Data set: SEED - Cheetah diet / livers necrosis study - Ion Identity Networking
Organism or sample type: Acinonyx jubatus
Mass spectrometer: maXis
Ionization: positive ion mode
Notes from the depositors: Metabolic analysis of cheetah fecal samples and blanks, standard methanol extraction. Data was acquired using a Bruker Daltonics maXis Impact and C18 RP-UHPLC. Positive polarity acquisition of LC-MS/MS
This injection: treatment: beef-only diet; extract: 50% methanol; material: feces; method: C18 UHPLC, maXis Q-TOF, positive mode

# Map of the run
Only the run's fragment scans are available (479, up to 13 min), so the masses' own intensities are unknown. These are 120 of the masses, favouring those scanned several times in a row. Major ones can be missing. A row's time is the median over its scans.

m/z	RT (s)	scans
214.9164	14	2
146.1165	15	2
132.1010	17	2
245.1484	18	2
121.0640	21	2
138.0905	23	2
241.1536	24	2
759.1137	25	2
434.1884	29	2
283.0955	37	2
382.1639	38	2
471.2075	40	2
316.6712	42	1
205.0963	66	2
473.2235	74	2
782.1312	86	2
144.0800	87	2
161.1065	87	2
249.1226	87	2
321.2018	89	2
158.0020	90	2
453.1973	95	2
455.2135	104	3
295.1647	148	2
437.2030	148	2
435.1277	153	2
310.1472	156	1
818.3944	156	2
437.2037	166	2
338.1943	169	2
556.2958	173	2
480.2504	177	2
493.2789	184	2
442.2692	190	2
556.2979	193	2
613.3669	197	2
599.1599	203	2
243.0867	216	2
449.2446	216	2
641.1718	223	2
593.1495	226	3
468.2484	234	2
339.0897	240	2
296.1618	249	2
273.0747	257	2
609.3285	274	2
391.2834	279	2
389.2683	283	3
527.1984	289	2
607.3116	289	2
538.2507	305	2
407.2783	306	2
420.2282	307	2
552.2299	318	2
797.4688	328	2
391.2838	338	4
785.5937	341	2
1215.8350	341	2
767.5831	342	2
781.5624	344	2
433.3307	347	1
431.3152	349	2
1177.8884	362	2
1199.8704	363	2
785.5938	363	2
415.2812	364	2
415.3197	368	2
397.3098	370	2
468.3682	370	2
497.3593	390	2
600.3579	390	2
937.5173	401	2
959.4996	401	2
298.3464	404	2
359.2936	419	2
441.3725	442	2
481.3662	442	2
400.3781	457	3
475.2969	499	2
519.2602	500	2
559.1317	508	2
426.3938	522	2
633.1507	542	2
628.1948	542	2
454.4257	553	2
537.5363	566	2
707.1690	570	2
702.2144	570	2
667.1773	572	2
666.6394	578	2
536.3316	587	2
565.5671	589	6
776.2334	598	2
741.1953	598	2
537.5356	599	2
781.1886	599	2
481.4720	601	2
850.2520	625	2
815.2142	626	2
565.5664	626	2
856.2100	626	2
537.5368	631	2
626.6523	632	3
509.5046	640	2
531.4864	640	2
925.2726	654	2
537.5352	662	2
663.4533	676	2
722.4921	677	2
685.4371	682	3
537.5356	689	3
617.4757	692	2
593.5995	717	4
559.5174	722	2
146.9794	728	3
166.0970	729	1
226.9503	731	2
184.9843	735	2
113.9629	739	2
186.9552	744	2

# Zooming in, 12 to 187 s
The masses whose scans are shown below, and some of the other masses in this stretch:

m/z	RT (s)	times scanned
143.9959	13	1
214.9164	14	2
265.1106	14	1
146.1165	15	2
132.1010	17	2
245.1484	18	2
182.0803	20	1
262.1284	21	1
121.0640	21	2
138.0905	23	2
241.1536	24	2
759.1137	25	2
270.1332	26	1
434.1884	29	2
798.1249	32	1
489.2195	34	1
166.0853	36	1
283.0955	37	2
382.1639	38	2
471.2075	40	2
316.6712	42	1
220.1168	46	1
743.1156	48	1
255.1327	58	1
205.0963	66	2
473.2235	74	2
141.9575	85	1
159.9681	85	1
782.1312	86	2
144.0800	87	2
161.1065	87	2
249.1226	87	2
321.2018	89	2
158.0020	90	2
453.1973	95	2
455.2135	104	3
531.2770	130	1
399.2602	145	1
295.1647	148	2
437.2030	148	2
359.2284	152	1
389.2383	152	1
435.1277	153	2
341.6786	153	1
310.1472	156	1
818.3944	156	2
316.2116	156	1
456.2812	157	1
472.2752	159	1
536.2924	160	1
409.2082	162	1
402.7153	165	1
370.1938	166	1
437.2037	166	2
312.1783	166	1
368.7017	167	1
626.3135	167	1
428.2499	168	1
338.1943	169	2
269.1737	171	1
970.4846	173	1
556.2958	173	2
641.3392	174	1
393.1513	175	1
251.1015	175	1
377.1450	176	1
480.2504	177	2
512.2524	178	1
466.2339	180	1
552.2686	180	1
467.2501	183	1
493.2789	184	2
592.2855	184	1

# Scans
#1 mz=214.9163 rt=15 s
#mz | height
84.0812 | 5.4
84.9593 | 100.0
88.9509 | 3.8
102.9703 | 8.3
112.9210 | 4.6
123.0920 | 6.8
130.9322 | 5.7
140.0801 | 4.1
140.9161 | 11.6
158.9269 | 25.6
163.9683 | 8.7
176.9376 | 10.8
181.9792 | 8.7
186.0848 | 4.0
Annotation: Precursor loses C2H2O3 to 140.9161.

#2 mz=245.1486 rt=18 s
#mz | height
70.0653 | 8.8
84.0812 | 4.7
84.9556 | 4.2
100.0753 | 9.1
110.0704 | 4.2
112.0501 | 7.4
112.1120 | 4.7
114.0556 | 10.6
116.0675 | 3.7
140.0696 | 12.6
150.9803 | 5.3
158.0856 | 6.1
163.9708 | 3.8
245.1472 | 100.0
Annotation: Ion C11H21N2O4+, likely [M]+ of C11H21N2O4; structure open. Estimated probability 0.86. Likely class: Carboxylic acids and derivatives.
Chance of each structure for C11H21N2O4 [M]+:
C[N+](C)(C)C(CO)C(=O)N1CCCC1C(=O)O (in silico) (18%)
none of these (82%)
Peak formulas, by exact mass:
70.0653: C4H8N+
84.0812: C5H10N+
100.0753: C5H10NO+
112.1120: C7H14N+
114.0556: C5H8NO2+
140.0696: C7H10NO2+
245.1472: precursor

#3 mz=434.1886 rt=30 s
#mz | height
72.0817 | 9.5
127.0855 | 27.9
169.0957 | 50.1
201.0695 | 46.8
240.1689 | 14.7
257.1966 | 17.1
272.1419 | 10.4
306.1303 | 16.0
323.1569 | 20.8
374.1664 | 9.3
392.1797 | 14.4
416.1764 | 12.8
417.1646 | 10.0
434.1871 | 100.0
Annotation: Ion C17H32N5O4S2+, likely [M+H]+ of C17H31N5O4S2; structure open. Estimated probability 0.85.
Peak formulas, by exact mass:
72.0817: C4H10N+
127.0855: C6H11N2O+
169.0957: C8H13N2O2+
240.1689: C12H22N3O2+
257.1966: C12H25N4O2+
272.1419: C12H22N3O2S+
306.1303: C12H24N3O2S2+
323.1569: C12H27N4O2S2+
374.1664: C15H28N5O2S2+ (C2H4O2 lost)
392.1797: C15H30N5O3S2+ (C2H2O lost)
416.1764: C17H30N5O3S2+ (H2O lost)
434.1871: precursor

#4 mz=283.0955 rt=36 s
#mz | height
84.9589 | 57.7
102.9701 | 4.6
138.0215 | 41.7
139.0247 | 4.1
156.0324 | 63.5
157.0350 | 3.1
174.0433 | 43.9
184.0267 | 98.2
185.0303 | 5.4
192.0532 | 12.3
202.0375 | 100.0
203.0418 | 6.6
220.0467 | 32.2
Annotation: Reads as calcium adduct ion (CaC11H19N2O4+). Estimated probability 0.78.

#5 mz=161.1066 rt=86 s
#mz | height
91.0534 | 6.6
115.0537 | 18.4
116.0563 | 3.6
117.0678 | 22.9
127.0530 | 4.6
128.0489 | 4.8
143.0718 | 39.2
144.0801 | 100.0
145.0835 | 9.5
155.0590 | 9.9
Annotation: [M+H]+ of C10H12N2, probably Tryptamine, NCCc1c[nH]c2ccccc12. Estimated probability 0.83. Likely class: Indoles and derivatives.
Chance of each structure for C10H12N2 [M+H]+:
Tryptamine, NCCc1c[nH]c2ccccc12 (83%)
none of these (17%)
Peak formulas, by exact mass:
91.0534: C7H7+ (C3H6N2 lost)
115.0537: C9H7+ (CH6N2 lost)
144.0801: C10H10N+ (NH3 lost)

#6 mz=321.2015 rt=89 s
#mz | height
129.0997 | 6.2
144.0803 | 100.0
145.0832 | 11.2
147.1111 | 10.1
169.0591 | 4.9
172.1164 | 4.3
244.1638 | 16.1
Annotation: Small ions: 147.1111 C6H15N2O2+, 144.0803 C10H10N+. Tentative formulas, best first: C14H29N2O6+, score 0.15.

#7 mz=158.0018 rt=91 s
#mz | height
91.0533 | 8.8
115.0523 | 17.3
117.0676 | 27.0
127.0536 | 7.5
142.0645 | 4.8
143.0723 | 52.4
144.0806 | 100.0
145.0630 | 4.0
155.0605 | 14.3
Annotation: Unassigned.

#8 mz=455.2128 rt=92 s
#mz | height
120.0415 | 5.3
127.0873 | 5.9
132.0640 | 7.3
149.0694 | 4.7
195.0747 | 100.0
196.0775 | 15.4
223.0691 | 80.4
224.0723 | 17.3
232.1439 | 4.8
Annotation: Small ions: 132.0640 C5H10NO3+, 127.0873 C6H11N2O+.

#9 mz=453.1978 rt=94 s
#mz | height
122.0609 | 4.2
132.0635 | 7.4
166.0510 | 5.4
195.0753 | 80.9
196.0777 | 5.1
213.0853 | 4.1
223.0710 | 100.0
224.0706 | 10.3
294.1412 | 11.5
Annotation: Ion formula probably C20H29N4O8+. Estimated probability 0.66.
Peak formulas, by exact mass:
195.0753: C9H11N2O3+
213.0853: C9H13N2O4+
223.0710: C10H11N2O4+
224.0706: C14H10NO2+

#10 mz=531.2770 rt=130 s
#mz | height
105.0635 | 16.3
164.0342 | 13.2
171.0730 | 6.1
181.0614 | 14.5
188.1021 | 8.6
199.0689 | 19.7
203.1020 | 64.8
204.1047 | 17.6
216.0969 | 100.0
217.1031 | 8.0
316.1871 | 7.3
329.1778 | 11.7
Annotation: Ion C22H39N6O9+, likely [M+H]+ of C22H38N6O9; structure open. Estimated probability 0.99.
Peak formulas, by exact mass:
164.0342: C8H6NO3+
181.0614: C8H9N2O3+
188.1021: C7H14N3O3+
216.0969: C8H14N3O4+

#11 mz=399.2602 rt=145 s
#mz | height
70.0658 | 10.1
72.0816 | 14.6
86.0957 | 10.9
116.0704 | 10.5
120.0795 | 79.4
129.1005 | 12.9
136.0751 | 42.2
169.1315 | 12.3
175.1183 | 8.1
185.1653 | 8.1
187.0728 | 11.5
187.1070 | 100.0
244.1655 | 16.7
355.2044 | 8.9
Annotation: Ion C19H35N4O5+, likely [M+H]+ of C19H34N4O5; structure open. Estimated probability 0.94.
Chance of each structure for C19H34N4O5 [M+H]+:
CC(C)CC(N)C(=O)NC(C(=O)N1CCCC1C(=O)NC(C)C(=O)O)C(C)C (in silico) (5%)
CCC(C)C(N)C(=O)NC(C(=O)N1CCCC1C(=O)NC(C)C(=O)O)C(C)C (in silico) (5%)
CCC(C)C(NC(=O)C(N)C(C)C)C(=O)N1CCCC1C(=O)NC(C)C(=O)O (in silico) (3%)
none of these (87%)
Peak formulas, by exact mass:
70.0658: C4H8N+
72.0816: C4H10N+
86.0957: C5H12N+
116.0704: C5H10NO2+
120.0795: C8H10N+
129.1005: C6H13N2O+
136.0751: C8H10NO+
169.1315: C9H17N2O+
175.1183: C6H15N4O2+
185.1653: C10H21N2O+
187.1070: C8H15N2O3+

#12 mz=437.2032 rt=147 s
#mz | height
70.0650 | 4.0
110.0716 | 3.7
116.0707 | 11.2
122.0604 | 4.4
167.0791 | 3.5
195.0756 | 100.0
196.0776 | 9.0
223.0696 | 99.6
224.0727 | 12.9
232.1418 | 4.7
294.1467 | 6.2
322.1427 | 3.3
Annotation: Ion formula probably C20H29N4O7+. Estimated probability 0.58.
Peak formulas, by exact mass:
70.0650: C4H8N+
116.0707: C5H10NO2+
122.0604: C7H8NO+
195.0756: C9H11N2O3+
223.0696: C10H11N2O4+
232.1418: C13H18N3O+
294.1467: C19H20NO2+

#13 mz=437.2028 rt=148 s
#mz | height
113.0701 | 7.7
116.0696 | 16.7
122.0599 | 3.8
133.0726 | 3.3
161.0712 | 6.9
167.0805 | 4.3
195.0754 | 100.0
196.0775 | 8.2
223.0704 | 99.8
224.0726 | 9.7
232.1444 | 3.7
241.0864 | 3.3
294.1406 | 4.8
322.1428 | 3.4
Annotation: Ion formula probably C20H29N4O7+. Estimated probability 0.58.
Peak formulas, by exact mass:
113.0701: C5H9N2O+
116.0696: C5H10NO2+
161.0712: C9H9N2O+
167.0805: C8H11N2O2+
195.0754: C9H11N2O3+
223.0704: C10H11N2O4+

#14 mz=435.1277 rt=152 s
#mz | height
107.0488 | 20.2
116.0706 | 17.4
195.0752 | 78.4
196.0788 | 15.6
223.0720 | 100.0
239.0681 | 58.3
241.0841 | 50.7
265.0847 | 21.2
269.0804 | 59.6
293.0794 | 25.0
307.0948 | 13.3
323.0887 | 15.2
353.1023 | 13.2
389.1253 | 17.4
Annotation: Ion C21H23O10+, likely [M+H]+ of C21H22O10; structure open. Estimated probability 0.96.
Chance of each structure for C21H22O10 [M+H]+:
O=C1c2ccc(O)c(C3OC(CO)C(O)C(O)C3O)c2OC1(O)Cc1ccc(O)cc1 (24%)
none of these (76%)
Peak formulas, by exact mass:
107.0488: C7H7O+
239.0681: C15H11O3+
241.0841: C15H13O3+
265.0847: C17H13O3+
269.0804: C16H13O4+
293.0794: C18H13O4+
307.0948: C19H15O4+
323.0887: C19H15O5+
353.1023: C20H17O6+

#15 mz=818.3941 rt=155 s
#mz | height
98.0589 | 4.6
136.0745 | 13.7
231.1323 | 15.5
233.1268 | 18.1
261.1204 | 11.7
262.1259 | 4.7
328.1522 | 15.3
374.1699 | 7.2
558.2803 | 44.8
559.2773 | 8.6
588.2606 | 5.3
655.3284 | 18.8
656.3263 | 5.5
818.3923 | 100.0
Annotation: Ion formula probably C38H56N7O13+. Estimated probability 0.64.
Peak formulas, by exact mass:
98.0589: C5H8NO+
136.0745: C8H10NO+
233.1268: C13H17N2O2+
818.3923: precursor

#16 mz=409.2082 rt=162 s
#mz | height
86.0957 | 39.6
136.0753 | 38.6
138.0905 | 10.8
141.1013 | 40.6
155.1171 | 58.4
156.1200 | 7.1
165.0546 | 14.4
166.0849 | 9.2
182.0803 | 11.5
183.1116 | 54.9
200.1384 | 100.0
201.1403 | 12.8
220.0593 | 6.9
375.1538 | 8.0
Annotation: Tentatively Asn-Leu-Tyr, CC(C)CC(NC(=O)C(N)CC(N)=O)C(=O)NC(Cc1ccc(O)cc1)C(=O)O or a related isomer (C19H28N4O6, [M+H]+). Estimated probability 0.52.
Chance of each structure for C19H28N4O6 [M+H]+:
Asn-Leu-Tyr, CC(C)CC(NC(=O)C(N)CC(N)=O)C(=O)NC(Cc1ccc(O)cc1)C(=O)O (42%)
Asn-Ile-Tyr, CCC(C)C(NC(=O)C(N)CC(N)=O)C(=O)NC(Cc1ccc(O)cc1)C(=O)O (10%)
none of these (48%)
Peak formulas, by exact mass:
86.0957: C5H12N+
136.0753: C8H10NO+
138.0905: C8H12NO+
141.1013: C7H13N2O+
155.1171: C8H15N2O+
165.0546: C9H9O3+
166.0849: C9H12NO2+
182.0803: C9H12NO3+
183.1116: C9H15N2O2+
200.1384: C9H18N3O2+
220.0593: C11H10NO4+

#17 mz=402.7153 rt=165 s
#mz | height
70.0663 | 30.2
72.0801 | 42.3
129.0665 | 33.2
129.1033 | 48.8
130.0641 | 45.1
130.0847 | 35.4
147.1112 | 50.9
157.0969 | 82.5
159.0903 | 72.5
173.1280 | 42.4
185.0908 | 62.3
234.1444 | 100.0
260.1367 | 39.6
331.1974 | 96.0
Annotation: Small ions: 147.1112 C6H15N2O2+, 130.0641 C9H8N+, 72.0801 C4H10N+. Possible markers: 130.0641 (indole methylene).

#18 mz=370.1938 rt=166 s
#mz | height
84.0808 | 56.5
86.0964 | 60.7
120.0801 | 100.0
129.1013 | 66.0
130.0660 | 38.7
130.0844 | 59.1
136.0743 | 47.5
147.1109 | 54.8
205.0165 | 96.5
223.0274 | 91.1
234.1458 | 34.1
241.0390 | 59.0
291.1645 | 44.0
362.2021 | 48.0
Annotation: Small ions: 147.1109 C6H15N2O2+, 120.0801 C8H10N+, 86.0964 C5H12N+, 84.0808 C5H10N+. Possible markers: 120.0801 (phenylalanine immonium), 86.0964 (leucine or isoleucine immonium), 84.0808 (lysine or pipecolate immonium).

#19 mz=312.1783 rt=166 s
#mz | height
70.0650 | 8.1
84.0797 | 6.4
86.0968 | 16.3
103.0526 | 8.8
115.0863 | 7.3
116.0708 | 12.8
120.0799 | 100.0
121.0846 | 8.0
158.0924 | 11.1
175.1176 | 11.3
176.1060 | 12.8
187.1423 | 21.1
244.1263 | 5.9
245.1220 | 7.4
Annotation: Small ions: 120.0799 C8H10N+, 116.0708 C5H10NO2+, 115.0863 C5H11N2O+, 86.0968 C5H12N+, 84.0797 C5H10N+, 70.0650 C4H8N+. Possible markers: 120.0799 (phenylalanine immonium), 86.0968 (leucine or isoleucine immonium).

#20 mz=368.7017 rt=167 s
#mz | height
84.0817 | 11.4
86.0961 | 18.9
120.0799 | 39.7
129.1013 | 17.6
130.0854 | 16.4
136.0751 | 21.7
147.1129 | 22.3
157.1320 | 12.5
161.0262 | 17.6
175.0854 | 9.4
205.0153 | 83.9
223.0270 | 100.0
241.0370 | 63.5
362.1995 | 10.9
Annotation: Small ions: 120.0799 C8H10N+, 86.0961 C5H12N+, 84.0817 C5H10N+. Possible markers: 120.0799 (phenylalanine immonium), 86.0961 (leucine or isoleucine immonium).

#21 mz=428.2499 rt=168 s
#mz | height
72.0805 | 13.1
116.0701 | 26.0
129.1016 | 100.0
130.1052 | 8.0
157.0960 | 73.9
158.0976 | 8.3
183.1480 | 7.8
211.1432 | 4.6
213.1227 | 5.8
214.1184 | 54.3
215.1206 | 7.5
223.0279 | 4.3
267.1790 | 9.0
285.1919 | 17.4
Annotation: Tentatively CC(C)C(NC(=O)CN)C(=O)NCC(=O)NC(C(=O)N1CCCC1C(=O)O)C(C)C or a related isomer (C19H33N5O6, [M+H]+). Estimated probability 0.61.
Peak formulas, by exact mass:
72.0805: C4H10N+
116.0701: C5H10NO2+
129.1016: C6H13N2O+
157.0960: C7H13N2O2+
183.1480: C10H19N2O+
211.1432: C11H19N2O2+
213.1227: C10H17N2O3+
214.1184: C9H16N3O3+
285.1919: C13H25N4O3+

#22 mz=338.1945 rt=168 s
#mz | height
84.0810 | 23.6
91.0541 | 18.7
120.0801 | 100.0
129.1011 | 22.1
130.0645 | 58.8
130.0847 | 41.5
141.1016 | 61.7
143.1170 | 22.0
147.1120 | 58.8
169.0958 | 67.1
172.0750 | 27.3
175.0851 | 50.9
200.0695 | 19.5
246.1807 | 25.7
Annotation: Ion formula probably C16H29NNaO5+. Another ion of the same compound would help confirm this.

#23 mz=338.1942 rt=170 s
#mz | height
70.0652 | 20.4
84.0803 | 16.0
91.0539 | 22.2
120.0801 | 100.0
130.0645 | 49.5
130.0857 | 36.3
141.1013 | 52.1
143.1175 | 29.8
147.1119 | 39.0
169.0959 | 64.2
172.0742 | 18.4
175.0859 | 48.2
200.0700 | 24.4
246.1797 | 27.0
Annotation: Small ions: 130.0645 C9H8N+, 120.0801 C8H10N+, 91.0539 C7H7+, 84.0803 C5H10N+, 70.0652 C4H8N+. Possible markers: 130.0645 (indole methylene), 120.0801 (phenylalanine immonium), 91.0539 (benzyl or tropylium).

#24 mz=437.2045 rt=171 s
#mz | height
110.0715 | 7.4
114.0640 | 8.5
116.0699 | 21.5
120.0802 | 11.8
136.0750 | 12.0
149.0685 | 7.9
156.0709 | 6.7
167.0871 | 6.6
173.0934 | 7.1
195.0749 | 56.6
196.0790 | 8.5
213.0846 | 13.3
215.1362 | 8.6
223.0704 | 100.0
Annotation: Small ions: 120.0802 C8H10N+, 116.0699 C5H10NO2+.

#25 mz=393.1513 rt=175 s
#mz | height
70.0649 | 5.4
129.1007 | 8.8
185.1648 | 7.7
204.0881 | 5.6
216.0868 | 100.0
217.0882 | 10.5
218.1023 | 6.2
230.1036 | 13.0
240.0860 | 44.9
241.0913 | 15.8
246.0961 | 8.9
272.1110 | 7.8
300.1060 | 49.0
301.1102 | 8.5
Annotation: [M+H]+ of C16H20N6O6; best candidate, uncertain: COC(=O)NC(C(=O)OC)C(O)Cc1c(C)nc2n(C)c3nc[nH]c3c(=O)n12. Estimated probability 0.63.
Chance of each structure for C16H20N6O6 [M+H]+:
COC(=O)NC(C(=O)OC)C(O)Cc1c(C)nc2n(C)c3nc[nH]c3c(=O)n12 (63%)
COC(=O)NC(CC(O)c1c(C)nc2n(C)c3nc[nH]c3c(=O)n12)C(=O)OC (in silico) (3%)
none of these (34%)
Peak formulas, by exact mass:
70.0649: C4H8N+
129.1007: C6H13N2O+
300.1060: C14H14N5O3+ (C2H7NO3 lost)

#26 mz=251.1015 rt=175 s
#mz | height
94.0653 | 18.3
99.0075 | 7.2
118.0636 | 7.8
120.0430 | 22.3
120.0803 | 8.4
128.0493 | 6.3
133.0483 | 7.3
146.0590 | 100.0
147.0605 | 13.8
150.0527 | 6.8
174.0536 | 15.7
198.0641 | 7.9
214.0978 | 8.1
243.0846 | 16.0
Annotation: [M+H]+ of C12H14N2O4, probably 2-acetamido-4-(2-aminophenyl)-4-oxobutanoic acid, CC(=O)NC(CC(=O)c1ccccc1N)C(=O)O. Estimated probability 0.81. Likely class: Organooxygen compounds.
Chance of each structure for C12H14N2O4 [M+H]+:
2-acetamido-4-(2-aminophenyl)-4-oxobutanoic acid, CC(=O)NC(CC(=O)c1ccccc1N)C(=O)O (81%)
none of these (19%)
Peak formulas, by exact mass:
94.0653: C6H8N+ (piece *c1ccccc1N)
99.0075: C4H3O3+
118.0636: C8H8N+
120.0430: C7H6NO+ (piece *C(=O)c1ccccc1N)
120.0803: C8H10N+
128.0493: C9H6N+
133.0483: C5H9O4+
146.0590: C9H8NO+
150.0527: C8H8NO2+
174.0536: C10H8NO2+ (C2H7NO2 lost)

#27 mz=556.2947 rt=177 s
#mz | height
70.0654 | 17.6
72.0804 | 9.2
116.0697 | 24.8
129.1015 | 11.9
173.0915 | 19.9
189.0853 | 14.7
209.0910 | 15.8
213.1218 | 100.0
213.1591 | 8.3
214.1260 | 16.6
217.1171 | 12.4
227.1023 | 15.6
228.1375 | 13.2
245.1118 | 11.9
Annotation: Ion C25H42N5O9+, likely [M+H]+ of C25H41N5O9; structure open. A better scan would help confirm this. Estimated probability 0.91.
Chance of each structure for C25H41N5O9 [M+H]+:
CC(=O)NC(C(=O)NC(C(=O)NC(C(=O)N1CCCC1C(=O)N1CCCC1C(=O)O)C(C)C)C(C)O)C(C)O (in silico) (19%)
none of these (81%)
Peak formulas, by exact mass:
70.0654: C4H8N+
72.0804: C4H10N+
116.0697: C5H10NO2+
129.1015: C6H13N2O+
173.0915: C7H13N2O3+
189.0853: C7H13N2O4+
209.0910: C10H13N2O3+
213.1218: C10H17N2O3+
213.1591: C11H21N2O2+
217.1171: C9H17N2O4+
227.1023: C10H15N2O4+
228.1375: C15H18NO+
245.1118: C10H17N2O5+

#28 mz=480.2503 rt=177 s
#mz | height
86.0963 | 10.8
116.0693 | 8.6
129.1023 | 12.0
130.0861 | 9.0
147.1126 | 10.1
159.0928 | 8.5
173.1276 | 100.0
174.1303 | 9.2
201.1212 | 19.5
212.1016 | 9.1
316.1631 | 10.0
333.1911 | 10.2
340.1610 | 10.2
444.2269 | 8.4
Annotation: Small ions: 116.0693 C5H10NO2+, 86.0963 C5H12N+.

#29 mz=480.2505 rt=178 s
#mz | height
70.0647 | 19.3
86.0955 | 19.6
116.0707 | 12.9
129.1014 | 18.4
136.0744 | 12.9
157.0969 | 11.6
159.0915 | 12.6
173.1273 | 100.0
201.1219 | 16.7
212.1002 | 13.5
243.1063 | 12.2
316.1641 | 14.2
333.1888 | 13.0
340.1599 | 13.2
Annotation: Small ions: 116.0707 C5H10NO2+, 86.0955 C5H12N+, 70.0647 C4H8N+. Possible markers: 86.0955 (leucine or isoleucine immonium), 70.0647 (proline immonium).

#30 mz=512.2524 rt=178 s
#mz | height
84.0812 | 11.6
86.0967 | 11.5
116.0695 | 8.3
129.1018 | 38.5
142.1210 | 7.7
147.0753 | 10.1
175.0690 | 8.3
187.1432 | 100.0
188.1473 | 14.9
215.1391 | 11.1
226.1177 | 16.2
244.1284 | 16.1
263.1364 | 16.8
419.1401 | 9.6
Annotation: Small ions: 116.0695 C5H10NO2+, 86.0967 C5H12N+, 84.0812 C5H10N+.

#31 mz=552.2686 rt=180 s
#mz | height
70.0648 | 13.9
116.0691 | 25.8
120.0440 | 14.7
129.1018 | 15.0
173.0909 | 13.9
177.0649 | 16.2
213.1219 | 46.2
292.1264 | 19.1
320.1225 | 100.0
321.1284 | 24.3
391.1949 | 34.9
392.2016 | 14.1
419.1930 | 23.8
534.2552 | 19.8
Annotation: Precursor loses H2O to 534.2552. Small ions: 116.0691 C5H10NO2+, 70.0648 C4H8N+. Tentative formulas, best first: C30H38N3O7+, score 0.15.

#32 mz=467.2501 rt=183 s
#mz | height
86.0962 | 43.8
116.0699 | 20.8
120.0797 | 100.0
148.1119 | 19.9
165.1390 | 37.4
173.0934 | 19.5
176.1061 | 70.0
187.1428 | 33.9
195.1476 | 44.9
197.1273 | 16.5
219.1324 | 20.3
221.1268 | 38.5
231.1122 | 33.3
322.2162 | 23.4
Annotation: Ion C22H35N4O7+, likely [M+H]+ of C22H34N4O7; structure open. Estimated probability 0.89.
Chance of each structure for C22H34N4O7 [M+H]+:
CC(C)CC(NC(=O)C(NC(=O)C(N)Cc1ccccc1)C(C)O)C(=O)NC(CO)C(=O)O (in silico) (11%)
CCC(C)C(NC(=O)C(NC(=O)C(N)Cc1ccccc1)C(C)O)C(=O)NC(CO)C(=O)O (in silico) (4%)
none of these (85%)
Peak formulas, by exact mass:
86.0962: C5H12N+
116.0699: C5H10NO2+
120.0797: C8H10N+
148.1119: C10H14N+
165.1390: C10H17N2+
176.1061: C11H14NO+
187.1428: C9H19N2O2+
195.1476: C11H19N2O+
197.1273: C10H17N2O2+
219.1324: C9H19N2O4+
221.1268: C12H17N2O2+
231.1122: C13H15N2O2+

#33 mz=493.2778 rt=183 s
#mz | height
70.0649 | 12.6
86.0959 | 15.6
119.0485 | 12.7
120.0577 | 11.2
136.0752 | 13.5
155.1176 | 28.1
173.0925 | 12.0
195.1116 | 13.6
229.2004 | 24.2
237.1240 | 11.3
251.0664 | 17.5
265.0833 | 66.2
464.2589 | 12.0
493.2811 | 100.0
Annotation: Ion C28H37N4O4+, likely [M+H]+ of C28H36N4O4; structure open. A better scan would help confirm this. Estimated probability 0.86.
Chance of each structure for C28H36N4O4 [M+H]+:
O=C1C2c3cc(ccc3OC2c2ccc(O)cc2)C2CC(O)=NCCCN1CCCCNCCCN2 (22%)
O=C1CC2NCCCNCCCCN(CCCN1)C(=O)C=Cc1ccc(O)c(c1)Oc1ccc2cc1 (12%)
O=C1CC2NCCCNCCCCN(CCCN1)C(=O)C1c3c(cccc32)OC1c1ccc(O)cc1 (12%)
none of these (54%)
Peak formulas, by exact mass:
70.0649: C4H8N+
86.0959: C5H12N+
119.0485: C8H7O+
136.0752: C8H10NO+
155.1176: C8H15N2O+
173.0925: C7H13N2O3+
195.1116: C10H15N2O2+
229.2004: C11H25N4O+
265.0833: C17H13O3+
493.2811: precursor

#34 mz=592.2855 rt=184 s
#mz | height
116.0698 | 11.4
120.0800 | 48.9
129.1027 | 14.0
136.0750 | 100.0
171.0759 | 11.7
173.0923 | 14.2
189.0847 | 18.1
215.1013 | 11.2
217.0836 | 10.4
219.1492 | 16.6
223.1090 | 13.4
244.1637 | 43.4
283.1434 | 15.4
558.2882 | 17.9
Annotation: Small ions: 129.1027 C6H13N2O+, 120.0800 C8H10N+, 116.0698 C5H10NO2+. Possible markers: 120.0800 (phenylalanine immonium).

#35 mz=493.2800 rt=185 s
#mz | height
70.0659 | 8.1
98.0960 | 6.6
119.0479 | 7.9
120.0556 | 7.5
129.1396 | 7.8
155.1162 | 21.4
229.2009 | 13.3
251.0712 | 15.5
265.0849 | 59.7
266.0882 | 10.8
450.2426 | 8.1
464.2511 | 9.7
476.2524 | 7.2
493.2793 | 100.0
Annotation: Ion C28H37N4O4+, likely [M+H]+ of C28H36N4O4; structure open. Estimated probability 0.91.
Chance of each structure for C28H36N4O4 [M+H]+:
O=C1C2c3cc(ccc3OC2c2ccc(O)cc2)C2CC(O)=NCCCN1CCCCNCCCN2 (27%)
O=C1CC2NCCCNCCCCN(CCCN1)C(=O)C=Cc1ccc(O)c(c1)Oc1ccc2cc1 (15%)
O=C1CC2NCCCNCCCCN(CCCN1)C(=O)C1c3c(cccc32)OC1c1ccc(O)cc1 (14%)
none of these (44%)
Peak formulas, by exact mass:
70.0659: C4H8N+
98.0960: C6H12N+
119.0479: C8H7O+
120.0556: C6H6N3+
155.1162: C8H15N2O+
229.2009: C11H25N4O+
265.0849: C17H13O3+
464.2511: C27H34N3O4+ (CH3N lost)
476.2524: C28H34N3O4+ (NH3 lost)
493.2793: precursor

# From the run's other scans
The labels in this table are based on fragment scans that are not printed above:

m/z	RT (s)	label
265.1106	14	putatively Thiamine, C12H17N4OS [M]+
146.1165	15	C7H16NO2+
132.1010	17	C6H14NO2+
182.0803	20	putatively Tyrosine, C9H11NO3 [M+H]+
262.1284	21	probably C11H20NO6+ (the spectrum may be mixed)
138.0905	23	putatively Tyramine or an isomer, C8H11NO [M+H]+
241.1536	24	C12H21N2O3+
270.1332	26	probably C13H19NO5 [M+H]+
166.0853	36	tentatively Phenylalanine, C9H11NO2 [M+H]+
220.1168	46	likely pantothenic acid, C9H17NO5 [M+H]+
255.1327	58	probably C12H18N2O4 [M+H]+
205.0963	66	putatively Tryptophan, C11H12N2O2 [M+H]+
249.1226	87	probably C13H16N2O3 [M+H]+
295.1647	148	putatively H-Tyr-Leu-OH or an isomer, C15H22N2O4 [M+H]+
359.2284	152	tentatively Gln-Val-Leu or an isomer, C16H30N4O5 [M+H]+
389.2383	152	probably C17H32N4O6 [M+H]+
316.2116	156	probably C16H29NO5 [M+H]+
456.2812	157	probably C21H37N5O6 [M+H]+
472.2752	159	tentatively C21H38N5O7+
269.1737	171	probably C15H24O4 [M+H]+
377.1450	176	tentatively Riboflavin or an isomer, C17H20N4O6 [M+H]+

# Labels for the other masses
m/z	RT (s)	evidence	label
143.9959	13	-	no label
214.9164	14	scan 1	no label
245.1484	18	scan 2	probably C11H21N2O4 [M]+
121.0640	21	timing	probably [M+H-NH3]+ of the molecule that gives 138.0905 (putatively Tyramine or an isomer)
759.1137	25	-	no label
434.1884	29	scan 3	probably C17H31N5O4S2 [M+H]+
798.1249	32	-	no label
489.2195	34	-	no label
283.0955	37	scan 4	probably a calcium adduct ion
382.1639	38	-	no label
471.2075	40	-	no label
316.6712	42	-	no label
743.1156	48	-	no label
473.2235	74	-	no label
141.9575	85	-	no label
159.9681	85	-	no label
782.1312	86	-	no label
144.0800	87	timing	probably [M+H-NH3]+ of the molecule that gives 161.1065 (likely Tryptamine)
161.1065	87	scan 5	likely Tryptamine, C10H12N2 [M+H]+
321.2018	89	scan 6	no label
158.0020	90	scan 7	no label
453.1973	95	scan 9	tentatively C20H29N4O8+
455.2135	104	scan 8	no label
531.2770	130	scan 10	probably C22H38N6O9 [M+H]+
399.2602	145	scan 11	probably C19H34N4O5 [M+H]+
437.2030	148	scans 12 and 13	tentatively C20H29N4O7+
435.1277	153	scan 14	probably C21H22O10 [M+H]+
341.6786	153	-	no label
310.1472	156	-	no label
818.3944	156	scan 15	tentatively C38H56N7O13+
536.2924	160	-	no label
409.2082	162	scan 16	tentatively Asn-Leu-Tyr or an isomer, C19H28N4O6 [M+H]+
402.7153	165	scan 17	no label
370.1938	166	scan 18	no label
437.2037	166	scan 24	no label
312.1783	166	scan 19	no label
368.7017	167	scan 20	no label
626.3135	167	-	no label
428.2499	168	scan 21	tentatively CC(C)C(NC(=O)CN)C(=O)NCC(=O)NC(C(=O)N1CCCC1C(=O)O)C(C)C or an isomer, C19H33N5O6 [M+H]+
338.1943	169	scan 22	tentatively C16H29NNaO5+
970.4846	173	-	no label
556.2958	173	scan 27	probably C25H41N5O9 [M+H]+
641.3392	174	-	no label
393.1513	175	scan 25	tentatively COC(=O)NC(C(=O)OC)C(O)Cc1c(C)nc2n(C)c3nc[nH]c3c(=O)n12, C16H20N6O6 [M+H]+
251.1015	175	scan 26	likely 2-acetamido-4-(2-aminophenyl)-4-oxobutanoic acid, C12H14N2O4 [M+H]+
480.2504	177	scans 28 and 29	no label
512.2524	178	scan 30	no label
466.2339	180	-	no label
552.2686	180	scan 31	no label
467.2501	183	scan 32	probably C22H34N4O7 [M+H]+
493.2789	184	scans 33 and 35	probably C28H36N4O4 [M+H]+
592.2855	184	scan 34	no label

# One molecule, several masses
- At 23 s, 2 masses probably come from one molecule, putatively Tyramine or an isomer (C8H11NO): 138.0905 [M+H]+ and 121.0640 [M+H-NH3]+.
- At 87 s, 2 masses probably come from one molecule, likely Tryptamine (C10H12N2): 161.1065 [M+H]+ and 144.0800 [M+H-NH3]+.